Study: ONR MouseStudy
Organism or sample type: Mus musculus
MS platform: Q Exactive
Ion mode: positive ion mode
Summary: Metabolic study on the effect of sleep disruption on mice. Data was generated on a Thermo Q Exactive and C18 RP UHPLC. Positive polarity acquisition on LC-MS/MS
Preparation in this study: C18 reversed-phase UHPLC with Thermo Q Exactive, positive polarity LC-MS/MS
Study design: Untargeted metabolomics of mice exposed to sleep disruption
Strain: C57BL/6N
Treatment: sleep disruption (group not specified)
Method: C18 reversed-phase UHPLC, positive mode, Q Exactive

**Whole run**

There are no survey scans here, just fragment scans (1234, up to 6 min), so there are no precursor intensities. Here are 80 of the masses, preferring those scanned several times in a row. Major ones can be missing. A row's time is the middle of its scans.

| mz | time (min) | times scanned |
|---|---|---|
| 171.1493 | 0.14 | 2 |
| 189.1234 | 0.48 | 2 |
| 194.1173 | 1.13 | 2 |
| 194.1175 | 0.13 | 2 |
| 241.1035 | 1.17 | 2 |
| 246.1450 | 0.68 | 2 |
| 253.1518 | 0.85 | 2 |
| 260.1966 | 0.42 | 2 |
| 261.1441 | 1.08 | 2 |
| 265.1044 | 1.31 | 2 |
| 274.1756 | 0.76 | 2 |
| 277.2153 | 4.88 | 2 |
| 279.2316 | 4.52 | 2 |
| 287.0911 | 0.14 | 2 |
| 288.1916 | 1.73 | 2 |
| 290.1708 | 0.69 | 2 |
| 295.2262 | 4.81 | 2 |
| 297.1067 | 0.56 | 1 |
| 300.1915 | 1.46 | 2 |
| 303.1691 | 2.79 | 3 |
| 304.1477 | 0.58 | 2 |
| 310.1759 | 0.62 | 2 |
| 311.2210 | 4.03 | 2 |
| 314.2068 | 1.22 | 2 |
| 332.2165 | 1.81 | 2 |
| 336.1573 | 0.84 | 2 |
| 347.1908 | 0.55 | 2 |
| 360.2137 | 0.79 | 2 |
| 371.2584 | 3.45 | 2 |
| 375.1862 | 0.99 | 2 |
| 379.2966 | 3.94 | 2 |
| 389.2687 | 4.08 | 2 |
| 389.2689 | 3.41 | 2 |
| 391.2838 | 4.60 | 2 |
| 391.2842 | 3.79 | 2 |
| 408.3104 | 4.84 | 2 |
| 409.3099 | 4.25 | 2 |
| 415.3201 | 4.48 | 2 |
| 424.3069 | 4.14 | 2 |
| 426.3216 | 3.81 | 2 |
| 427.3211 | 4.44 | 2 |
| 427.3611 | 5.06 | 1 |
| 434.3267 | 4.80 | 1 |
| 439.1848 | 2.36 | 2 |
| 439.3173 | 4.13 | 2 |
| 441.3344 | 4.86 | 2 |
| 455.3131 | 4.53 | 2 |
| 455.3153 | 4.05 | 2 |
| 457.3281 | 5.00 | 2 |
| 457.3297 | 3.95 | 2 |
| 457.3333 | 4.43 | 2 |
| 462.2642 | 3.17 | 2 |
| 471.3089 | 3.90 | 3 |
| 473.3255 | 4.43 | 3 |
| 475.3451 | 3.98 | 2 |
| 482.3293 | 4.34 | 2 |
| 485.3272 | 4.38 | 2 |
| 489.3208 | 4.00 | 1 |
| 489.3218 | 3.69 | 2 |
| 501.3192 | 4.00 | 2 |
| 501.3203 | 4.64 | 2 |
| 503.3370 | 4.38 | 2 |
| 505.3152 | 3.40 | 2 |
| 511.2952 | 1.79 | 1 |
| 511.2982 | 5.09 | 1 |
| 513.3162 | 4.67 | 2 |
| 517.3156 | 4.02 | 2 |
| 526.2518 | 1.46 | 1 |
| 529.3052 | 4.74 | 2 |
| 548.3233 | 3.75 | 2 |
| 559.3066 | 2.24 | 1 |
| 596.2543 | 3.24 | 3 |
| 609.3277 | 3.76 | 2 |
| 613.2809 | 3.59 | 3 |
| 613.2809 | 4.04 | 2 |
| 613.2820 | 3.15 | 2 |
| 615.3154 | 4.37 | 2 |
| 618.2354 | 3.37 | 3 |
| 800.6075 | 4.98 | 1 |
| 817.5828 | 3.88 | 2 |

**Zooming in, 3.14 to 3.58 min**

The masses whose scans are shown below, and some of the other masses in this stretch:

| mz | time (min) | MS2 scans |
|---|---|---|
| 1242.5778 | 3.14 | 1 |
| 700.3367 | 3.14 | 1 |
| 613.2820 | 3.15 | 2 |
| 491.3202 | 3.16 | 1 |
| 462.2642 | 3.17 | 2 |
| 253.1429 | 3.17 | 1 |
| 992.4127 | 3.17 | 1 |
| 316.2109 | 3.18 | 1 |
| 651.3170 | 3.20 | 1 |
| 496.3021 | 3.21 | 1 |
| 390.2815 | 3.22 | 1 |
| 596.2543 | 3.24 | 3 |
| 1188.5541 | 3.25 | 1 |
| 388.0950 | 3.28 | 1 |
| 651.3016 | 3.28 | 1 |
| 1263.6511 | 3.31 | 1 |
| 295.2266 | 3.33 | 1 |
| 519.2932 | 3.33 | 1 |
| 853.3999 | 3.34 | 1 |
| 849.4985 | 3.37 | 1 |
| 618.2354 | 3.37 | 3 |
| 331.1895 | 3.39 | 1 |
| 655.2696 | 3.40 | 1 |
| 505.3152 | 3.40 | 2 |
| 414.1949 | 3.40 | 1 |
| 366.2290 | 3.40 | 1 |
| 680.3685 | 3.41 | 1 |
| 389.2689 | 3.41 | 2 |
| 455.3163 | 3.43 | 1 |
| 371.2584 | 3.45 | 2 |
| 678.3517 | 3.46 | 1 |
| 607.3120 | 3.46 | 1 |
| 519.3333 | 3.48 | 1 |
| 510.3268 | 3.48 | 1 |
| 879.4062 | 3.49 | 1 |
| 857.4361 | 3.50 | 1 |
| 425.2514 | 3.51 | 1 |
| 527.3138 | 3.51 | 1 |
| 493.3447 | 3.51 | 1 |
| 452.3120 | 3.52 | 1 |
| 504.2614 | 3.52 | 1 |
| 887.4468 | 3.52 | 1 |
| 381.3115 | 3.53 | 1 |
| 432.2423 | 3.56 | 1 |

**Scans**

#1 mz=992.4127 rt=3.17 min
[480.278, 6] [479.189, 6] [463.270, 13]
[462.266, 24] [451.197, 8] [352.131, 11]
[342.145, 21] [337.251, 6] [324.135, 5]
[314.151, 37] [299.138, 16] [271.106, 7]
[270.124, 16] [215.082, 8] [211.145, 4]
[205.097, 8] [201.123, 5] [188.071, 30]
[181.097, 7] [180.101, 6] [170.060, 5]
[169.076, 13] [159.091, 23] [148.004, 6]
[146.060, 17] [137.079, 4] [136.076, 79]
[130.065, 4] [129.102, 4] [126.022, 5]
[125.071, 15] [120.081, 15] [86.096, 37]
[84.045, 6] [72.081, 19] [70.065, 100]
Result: Likely Legumenin, CC(C)C1NC(=O)C2NC(=O)C(Cc3ccc(O)cc3)NC(=O)C3CCCN3C(=O)C3CC(Oc4ccc(cc4)CC(NC1=O)C(=O)NC(C(C)O)C(=O)NC(C(=O)O)Cc1cn2c2ccccc12)C(=O)N3 or a close isomer (C50H57N9O13, [M+H]+). Confidence 0.90.
Peak formulas, by exact mass:
m/z 70.065 C4H8N+
m/z 72.081 C4H10N+
m/z 84.045 C4H6NO+
m/z 86.096 C5H12N+
m/z 120.081 C8H10N+
m/z 125.071 C6H9N2O+
m/z 129.102 C6H13N2O+
m/z 130.065 C9H8N+
m/z 136.076 C8H10NO+
m/z 146.060 C9H8NO+
m/z 159.091 C10H11N2+
m/z 169.076 C11H9N2+
m/z 170.060 C11H8NO+
m/z 180.101 C10H14NO2+
m/z 181.097 C9H13N2O2+
m/z 188.071 C11H10NO2+
m/z 201.123 C9H17N2O3+
m/z 205.097 C11H13N2O2+
m/z 211.145 C11H19N2O2+
m/z 215.082 C12H11N2O2+
m/z 270.124 C15H16N3O2+
m/z 299.138 C17H19N2O3+
m/z 314.151 C17H20N3O3+
m/z 324.135 C18H18N3O3+
Possible structures for C50H57N9O13 [M+H]+ (probability):
Legumenin, CC(C)C1NC(=O)C2NC(=O)C(Cc3ccc(O)cc3)NC(=O)C3CCCN3C(=O)C3CC(Oc4ccc(cc4)CC(NC1=O)C(=O)NC(C(C)O)C(=O)NC(C(=O)O)Cc1cn2c2ccccc12)C(=O)N3: 38%
something else: 62%

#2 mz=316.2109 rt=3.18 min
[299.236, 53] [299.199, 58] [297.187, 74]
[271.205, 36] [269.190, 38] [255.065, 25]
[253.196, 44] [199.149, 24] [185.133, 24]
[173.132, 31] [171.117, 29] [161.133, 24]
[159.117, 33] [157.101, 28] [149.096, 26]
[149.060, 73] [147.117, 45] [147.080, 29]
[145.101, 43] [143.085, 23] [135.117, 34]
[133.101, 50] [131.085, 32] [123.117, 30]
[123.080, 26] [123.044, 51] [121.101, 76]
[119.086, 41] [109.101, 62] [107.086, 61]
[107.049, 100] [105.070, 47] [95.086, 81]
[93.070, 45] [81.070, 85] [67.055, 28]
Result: Tentative composition C16H30NO5+. This ion alone may not settle the call. Confidence 0.87.
Peak formulas, by exact mass:
m/z 67.055 C5H7+
m/z 81.070 C6H9+
m/z 93.070 C7H9+
m/z 95.086 C7H11+
m/z 105.070 C8H9+
m/z 107.049 C7H7O+
m/z 107.086 C8H11+
m/z 109.101 C8H13+
m/z 119.086 C9H11+
m/z 121.101 C9H13+
m/z 123.044 C7H7O2+
m/z 123.080 C8H11O+
m/z 123.117 C9H15+
m/z 131.085 C10H11+
m/z 133.101 C10H13+
m/z 135.117 C10H15+
m/z 143.085 C11H11+
m/z 145.101 C11H13+
m/z 147.080 C10H11O+
m/z 147.117 C11H15+
m/z 149.060 C9H9O2+
m/z 149.096 C10H13O+
m/z 157.101 C12H13+
m/z 159.117 C12H15+
m/z 161.133 C12H17+
m/z 171.117 C13H15+
m/z 173.132 C13H17+
m/z 185.133 C14H17+
m/z 199.149 C15H19+

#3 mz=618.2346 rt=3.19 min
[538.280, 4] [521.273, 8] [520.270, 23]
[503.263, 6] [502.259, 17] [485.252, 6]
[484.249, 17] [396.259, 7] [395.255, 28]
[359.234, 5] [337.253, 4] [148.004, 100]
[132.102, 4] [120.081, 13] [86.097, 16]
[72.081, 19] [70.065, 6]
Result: Ion C26H45NNaO10S2+, likely [M+Na]+ of C26H45NO10S2; structure open. A better scan would help confirm this. Confidence 0.73.
Peak formulas, by exact mass:
m/z 70.065 C4H8N+
m/z 72.081 C4H10N+
m/z 86.097 C5H12N+
m/z 120.081 C8H10N+
m/z 132.102 C6H14NO2+
m/z 520.270 C26H43NNaO6S+ (loss of H2O4S)
m/z 538.280 C26H45NNaO7S+ (loss of SO3)
Possible structures for C26H45NO10S2 [M+Na]+ (probability):
3-Sulfocholyltaurine, CC(CCC(=O)NCCS(=O)(=O)O)C1CCC2C3C(O)CC4CC(OS(=O)(=O)O)CCC4(C)C3CC(O)C12C: 10%
CC(CCC(=O)NCCS(=O)(=O)O)C1CCC2C3C(OS(=O)(=O)O)CC4CC(O)CCC4(C)C3CC(O)C12C: 6%
CC(CCC(=O)NCCS(=O)(=O)O)C1CCC2C3C(OS(=O)(=O)O)C(O)C4CC(O)CCC4(C)C3CCC12C: 5%
something else: 79%

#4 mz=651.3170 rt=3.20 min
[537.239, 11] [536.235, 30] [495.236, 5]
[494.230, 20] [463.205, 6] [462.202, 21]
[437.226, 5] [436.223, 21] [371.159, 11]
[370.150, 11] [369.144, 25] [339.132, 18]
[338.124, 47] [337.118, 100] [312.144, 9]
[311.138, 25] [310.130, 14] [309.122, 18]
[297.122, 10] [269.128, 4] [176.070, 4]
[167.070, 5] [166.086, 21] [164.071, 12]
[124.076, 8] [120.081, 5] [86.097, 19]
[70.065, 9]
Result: Low-mass fragments fit 120.081 C8H10N+, 86.097 C5H12N+, 70.065 C4H8N+. No confident formula. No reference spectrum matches.

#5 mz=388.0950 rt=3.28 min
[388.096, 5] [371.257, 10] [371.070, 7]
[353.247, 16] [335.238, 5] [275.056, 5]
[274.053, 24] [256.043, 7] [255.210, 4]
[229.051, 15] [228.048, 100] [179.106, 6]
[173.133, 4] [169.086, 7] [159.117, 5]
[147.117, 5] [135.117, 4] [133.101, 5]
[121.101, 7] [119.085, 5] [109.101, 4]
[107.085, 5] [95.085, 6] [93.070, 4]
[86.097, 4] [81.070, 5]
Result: Candidate ion formulas, none certain: C18H18N3O5S+ 0.69. Top candidate: [M+H]+ of C18H17N3O5S. Assuming C18H18N3O5S+: assigned ions: 371.070 C18H15N2O5S+, 274.053 C14H12NO3S+, 256.043 C14H10NO2S+, 228.048 C13H10NOS+, 169.086 C9H13O3+, 159.117 C12H15+, 133.101 C10H13+, 121.101 C9H13+, 119.085 C9H11+, 109.101 C8H13+, 107.085 C8H11+, 95.085 C7H11+, 93.070 C7H9+, 81.070 C6H9+. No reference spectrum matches.

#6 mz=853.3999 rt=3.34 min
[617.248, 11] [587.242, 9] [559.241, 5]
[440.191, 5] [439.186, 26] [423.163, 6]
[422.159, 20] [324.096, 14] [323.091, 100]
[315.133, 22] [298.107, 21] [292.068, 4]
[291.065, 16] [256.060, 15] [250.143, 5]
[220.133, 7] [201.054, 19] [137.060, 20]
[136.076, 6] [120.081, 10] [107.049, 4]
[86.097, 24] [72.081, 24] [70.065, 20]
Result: Low-mass fragments fit 136.076 C8H10NO+, 120.081 C8H10N+, 86.097 C5H12N+, 72.081 C4H10N+, 70.065 C4H8N+. No confident formula. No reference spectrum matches.

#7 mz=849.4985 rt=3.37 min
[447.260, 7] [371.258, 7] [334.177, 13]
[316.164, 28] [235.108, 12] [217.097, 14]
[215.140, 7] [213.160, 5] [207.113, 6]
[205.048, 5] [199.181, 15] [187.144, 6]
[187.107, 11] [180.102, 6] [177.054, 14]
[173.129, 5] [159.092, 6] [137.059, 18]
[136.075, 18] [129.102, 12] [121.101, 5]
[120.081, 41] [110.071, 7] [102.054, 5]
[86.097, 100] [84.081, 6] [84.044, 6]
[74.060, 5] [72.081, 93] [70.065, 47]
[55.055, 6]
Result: Low-mass fragments fit 159.092 C10H11N2+, 120.081 C8H10N+, 110.071 C5H8N3+, 102.054 C4H8NO2+, 86.097 C5H12N+, 84.081 C5H10N+, 84.044 C4H6NO+, 72.081 C4H10N+, 70.065 C4H8N+, 55.055 C4H7+. No confident formula. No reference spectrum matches.

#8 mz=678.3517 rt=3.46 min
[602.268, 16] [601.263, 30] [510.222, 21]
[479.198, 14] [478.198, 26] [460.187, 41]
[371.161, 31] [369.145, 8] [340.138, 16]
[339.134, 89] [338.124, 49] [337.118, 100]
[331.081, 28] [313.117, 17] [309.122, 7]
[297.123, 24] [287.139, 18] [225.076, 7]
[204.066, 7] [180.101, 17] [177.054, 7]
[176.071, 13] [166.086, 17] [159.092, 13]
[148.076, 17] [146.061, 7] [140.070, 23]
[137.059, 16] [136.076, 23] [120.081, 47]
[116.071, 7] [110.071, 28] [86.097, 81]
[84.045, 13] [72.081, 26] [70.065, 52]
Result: Tentatively CC(CCC(=O)NCCS(=O)(=O)O)C1CCC2C3C(O)CC4CC(OC5OC(CO)C(O)C(O)C5O)CCC4(C)C3CC(O)C12C or a related isomer (C32H55NO12S, [M+H]+). Confidence 0.51. Likely class: Steroids and steroid derivatives. A better scan would help confirm this.
Peak formulas, by exact mass:
m/z 70.065 C4H8N+
m/z 72.081 C4H10N+
m/z 84.045 C4H6NO+
m/z 86.097 C5H12N+
m/z 116.071 C5H10NO2+
m/z 120.081 C8H10N+
m/z 136.076 C8H10NO+
m/z 137.059 C8H9O2+
m/z 140.070 C7H10NO2+
m/z 146.061 C9H8NO+
m/z 148.076 C9H10NO+
m/z 166.086 C9H12NO2+
m/z 176.071 C10H10NO2+
m/z 177.054 C10H9O3+
m/z 180.101 C10H14NO2+
m/z 204.066 C11H10NO3+
m/z 225.076 C11H13O5+
m/z 313.117 C14H19NO7+•
m/z 331.081 C17H15O7+
m/z 460.187 C17H34NO11S+
m/z 479.198 C20H33NO12+•
Possible structures for C32H55NO12S [M+H]+ (probability):
CC(CCC(=O)NCCS(=O)(=O)O)C1CCC2C3C(O)CC4CC(OC5OC(CO)C(O)C(O)C5O)CCC4(C)C3CC(O)C12C: 35%
something else: 65%

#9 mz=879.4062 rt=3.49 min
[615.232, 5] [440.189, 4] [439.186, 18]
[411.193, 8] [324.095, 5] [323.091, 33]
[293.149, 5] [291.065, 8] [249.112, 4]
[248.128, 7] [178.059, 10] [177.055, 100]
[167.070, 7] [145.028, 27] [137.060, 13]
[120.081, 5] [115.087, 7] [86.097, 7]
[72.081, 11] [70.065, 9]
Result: Low-mass fragments fit 115.087 C5H11N2O+, 86.097 C5H12N+, 72.081 C4H10N+, 70.065 C4H8N+. No confident formula. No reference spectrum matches.

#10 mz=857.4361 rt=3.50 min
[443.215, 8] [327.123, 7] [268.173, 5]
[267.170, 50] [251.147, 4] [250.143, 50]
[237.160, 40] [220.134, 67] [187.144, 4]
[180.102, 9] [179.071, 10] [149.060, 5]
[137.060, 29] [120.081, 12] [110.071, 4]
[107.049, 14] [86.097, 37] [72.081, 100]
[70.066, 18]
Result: Low-mass fragments fit 120.081 C8H10N+, 107.049 C7H7O+, 86.097 C5H12N+, 72.081 C4H10N+, 70.066 C4H8N+. No confident formula. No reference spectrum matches.

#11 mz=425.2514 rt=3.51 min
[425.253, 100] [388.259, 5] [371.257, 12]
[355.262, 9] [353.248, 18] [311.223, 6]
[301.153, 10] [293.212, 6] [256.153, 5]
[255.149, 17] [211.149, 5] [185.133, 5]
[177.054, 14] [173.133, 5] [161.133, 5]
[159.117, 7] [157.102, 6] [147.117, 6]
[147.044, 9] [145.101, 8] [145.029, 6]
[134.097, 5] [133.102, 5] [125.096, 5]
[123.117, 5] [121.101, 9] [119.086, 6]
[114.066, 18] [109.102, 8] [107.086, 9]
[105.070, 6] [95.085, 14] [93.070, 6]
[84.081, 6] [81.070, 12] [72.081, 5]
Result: Low-mass fragments fit 173.133 C13H17+, 159.117 C12H15+, 157.102 C12H13+, 147.117 C11H15+, 145.101 C11H13+, 134.097 C9H12N+, 133.102 C10H13+, 125.096 C8H13O+, 123.117 C9H15+, 121.101 C9H13+, 119.086 C9H11+, 109.102 C8H13+, 107.086 C8H11+, 105.070 C8H9+, 95.085 C7H11+, 93.070 C7H9+, 84.081 C5H10N+, 81.070 C6H9+, 72.081 C4H10N+. No confident formula. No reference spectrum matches.

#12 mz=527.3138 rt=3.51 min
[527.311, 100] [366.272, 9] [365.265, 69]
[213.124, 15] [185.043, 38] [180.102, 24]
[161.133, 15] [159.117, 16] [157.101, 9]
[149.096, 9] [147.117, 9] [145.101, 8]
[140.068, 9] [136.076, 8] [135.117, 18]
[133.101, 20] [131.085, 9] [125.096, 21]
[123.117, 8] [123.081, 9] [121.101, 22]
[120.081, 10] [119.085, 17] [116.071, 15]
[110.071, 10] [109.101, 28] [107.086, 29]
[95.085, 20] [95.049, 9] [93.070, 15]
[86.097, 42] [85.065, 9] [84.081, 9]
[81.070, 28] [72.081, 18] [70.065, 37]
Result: Candidate ion formulas, none certain: C27H47N2O6S+ 0.50. Assuming C27H47N2O6S+: fragments: 365.265 C17H37N2O6+, 213.124 C10H17N2O3+, 185.043 C12H9S+, 180.102 C10H14NO2+, 161.133 C12H17+, 159.117 C12H15+, 157.101 C12H13+, 149.096 C10H13O+, 147.117 C11H15+, 145.101 C11H13+, 136.076 C8H10NO+, 135.117 C10H15+, 133.101 C10H13+, 131.085 C10H11+, 125.096 C8H13O+, 123.117 C9H15+, 123.081 C8H11O+, 121.101 C9H13+, 120.081 C8H10N+, 119.085 C9H11+, 116.071 C5H10NO2+, 109.101 C8H13+, 107.086 C8H11+, 95.085 C7H11+, 95.049 C6H7O+, 93.070 C7H9+, 86.097 C5H12N+, 85.065 C5H9O+, 84.081 C5H10N+, 81.070 C6H9+, 72.081 C4H10N+, 70.065 C4H8N+. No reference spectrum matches.

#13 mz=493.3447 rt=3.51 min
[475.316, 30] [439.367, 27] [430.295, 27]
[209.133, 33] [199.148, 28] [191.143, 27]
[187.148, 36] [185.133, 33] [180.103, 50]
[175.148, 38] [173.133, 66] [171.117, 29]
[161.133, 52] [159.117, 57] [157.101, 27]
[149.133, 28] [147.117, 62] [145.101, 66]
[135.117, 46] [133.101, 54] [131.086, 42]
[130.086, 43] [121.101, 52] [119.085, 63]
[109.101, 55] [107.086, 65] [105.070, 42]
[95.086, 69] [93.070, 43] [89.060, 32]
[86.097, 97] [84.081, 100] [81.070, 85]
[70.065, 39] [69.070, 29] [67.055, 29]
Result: Low-mass fragments fit 173.133 C13H17+, 171.117 C13H15+, 161.133 C12H17+, 159.117 C12H15+, 157.101 C12H13+, 149.133 C11H17+, 147.117 C11H15+, 145.101 C11H13+, 135.117 C10H15+, 133.101 C10H13+, 131.086 C10H11+, 130.086 C6H12NO2+, 121.101 C9H13+, 119.085 C9H11+, 109.101 C8H13+, 107.086 C8H11+, 105.070 C8H9+, 95.086 C7H11+, 93.070 C7H9+, 89.060 C4H9O2+, 86.097 C5H12N+, 84.081 C5H10N+, 81.070 C6H9+, 70.065 C4H8N+, 69.070 C5H9+, 67.055 C5H7+. Candidate ion formulas, none certain: C28H49N2O3S+ 0.21. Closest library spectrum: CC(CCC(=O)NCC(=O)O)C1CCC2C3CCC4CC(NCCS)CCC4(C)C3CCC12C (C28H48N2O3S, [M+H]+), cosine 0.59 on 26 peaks; too weak to name it.

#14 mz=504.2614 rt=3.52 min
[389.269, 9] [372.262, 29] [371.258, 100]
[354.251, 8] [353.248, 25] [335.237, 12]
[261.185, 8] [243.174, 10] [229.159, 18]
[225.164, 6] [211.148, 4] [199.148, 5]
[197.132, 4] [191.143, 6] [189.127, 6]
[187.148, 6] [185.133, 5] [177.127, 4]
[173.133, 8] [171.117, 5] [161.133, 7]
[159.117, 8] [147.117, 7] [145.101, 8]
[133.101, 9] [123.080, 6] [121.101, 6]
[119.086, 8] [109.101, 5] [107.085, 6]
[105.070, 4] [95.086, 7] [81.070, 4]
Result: The ion is C24H42NO8S+.

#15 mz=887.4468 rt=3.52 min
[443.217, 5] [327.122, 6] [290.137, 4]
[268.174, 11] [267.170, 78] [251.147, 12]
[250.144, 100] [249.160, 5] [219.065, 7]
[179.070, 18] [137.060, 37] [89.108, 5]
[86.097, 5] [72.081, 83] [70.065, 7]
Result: Low-mass fragments fit 89.108 C4H13N2+, 72.081 C4H10N+, 70.065 C4H8N+. No confident formula. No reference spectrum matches.

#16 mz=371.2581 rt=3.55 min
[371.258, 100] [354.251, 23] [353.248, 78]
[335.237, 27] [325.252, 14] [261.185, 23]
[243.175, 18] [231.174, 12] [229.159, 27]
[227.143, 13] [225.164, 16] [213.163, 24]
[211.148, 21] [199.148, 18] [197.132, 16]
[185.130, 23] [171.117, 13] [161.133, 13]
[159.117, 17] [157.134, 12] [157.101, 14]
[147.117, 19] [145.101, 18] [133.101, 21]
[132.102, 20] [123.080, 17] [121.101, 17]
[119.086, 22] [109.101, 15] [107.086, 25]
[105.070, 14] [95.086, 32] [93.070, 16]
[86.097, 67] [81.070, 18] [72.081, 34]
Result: Neutral losses: H2O to 353.248, 2 H2O to 335.237, CH2O2 to 325.252. Low-mass fragments fit 171.117 C13H15+, 161.133 C12H17+, 159.117 C12H15+, 157.134 C8H17N2O+, 157.101 C12H13+, 147.117 C11H15+, 145.101 C11H13+, 133.101 C10H13+, 132.102 C6H14NO2+, 123.080 C8H11O+, 121.101 C9H13+, 119.086 C9H11+, 109.101 C8H13+, 107.086 C8H11+, 105.070 C8H9+, 95.086 C7H11+, 93.070 C7H9+, 86.097 C5H12N+, 81.070 C6H9+, 72.081 C4H10N+. No confident formula. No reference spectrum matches.

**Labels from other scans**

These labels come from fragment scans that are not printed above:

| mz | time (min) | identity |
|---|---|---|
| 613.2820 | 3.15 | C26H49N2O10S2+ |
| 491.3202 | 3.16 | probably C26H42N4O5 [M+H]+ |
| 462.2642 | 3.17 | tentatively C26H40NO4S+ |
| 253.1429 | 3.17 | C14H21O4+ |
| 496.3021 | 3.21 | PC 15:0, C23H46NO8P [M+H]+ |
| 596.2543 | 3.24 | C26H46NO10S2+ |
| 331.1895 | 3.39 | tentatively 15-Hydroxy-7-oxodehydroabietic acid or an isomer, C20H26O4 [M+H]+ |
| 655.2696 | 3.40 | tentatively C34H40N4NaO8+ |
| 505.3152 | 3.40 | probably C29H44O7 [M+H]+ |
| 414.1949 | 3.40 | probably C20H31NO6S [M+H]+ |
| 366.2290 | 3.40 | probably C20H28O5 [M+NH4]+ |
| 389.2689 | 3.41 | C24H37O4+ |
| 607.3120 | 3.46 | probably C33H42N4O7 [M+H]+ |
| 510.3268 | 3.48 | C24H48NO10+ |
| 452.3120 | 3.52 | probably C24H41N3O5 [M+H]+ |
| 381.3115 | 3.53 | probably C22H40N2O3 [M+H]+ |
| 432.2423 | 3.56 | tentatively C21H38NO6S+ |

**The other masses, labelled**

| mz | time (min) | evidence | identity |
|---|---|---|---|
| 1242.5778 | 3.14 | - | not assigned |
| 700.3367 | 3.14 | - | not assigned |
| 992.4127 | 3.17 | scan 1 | likely Legumenin or an isomer, C50H57N9O13 [M+H]+ |
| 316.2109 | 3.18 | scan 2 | tentatively C16H30NO5+ |
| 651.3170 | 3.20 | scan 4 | not assigned |
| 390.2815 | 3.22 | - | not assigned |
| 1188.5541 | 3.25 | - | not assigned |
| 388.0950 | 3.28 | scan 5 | not assigned |
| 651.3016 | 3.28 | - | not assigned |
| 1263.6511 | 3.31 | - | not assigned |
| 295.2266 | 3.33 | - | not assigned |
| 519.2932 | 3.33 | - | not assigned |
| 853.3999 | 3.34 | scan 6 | not assigned |
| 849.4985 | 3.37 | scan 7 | not assigned |
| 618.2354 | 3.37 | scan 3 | probably C26H45NO10S2 [M+Na]+ |
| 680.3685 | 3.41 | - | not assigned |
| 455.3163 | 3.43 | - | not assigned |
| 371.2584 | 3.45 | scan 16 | not assigned |
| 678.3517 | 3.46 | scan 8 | tentatively CC(CCC(=O)NCCS(=O)(=O)O)C1CCC2C3C(O)CC4CC(OC5OC(CO)C(O)C(O)C5O)CCC4(C)C3CC(O)C12C or an isomer, C32H55NO12S [M+H]+ |
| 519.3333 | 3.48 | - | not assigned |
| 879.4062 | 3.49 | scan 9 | not assigned |
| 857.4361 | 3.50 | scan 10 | not assigned |
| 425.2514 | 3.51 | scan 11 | not assigned |
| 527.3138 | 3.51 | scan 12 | not assigned |
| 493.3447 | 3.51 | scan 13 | not assigned |
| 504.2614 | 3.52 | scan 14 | probably C24H42NO8S+ |
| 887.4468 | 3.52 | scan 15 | not assigned |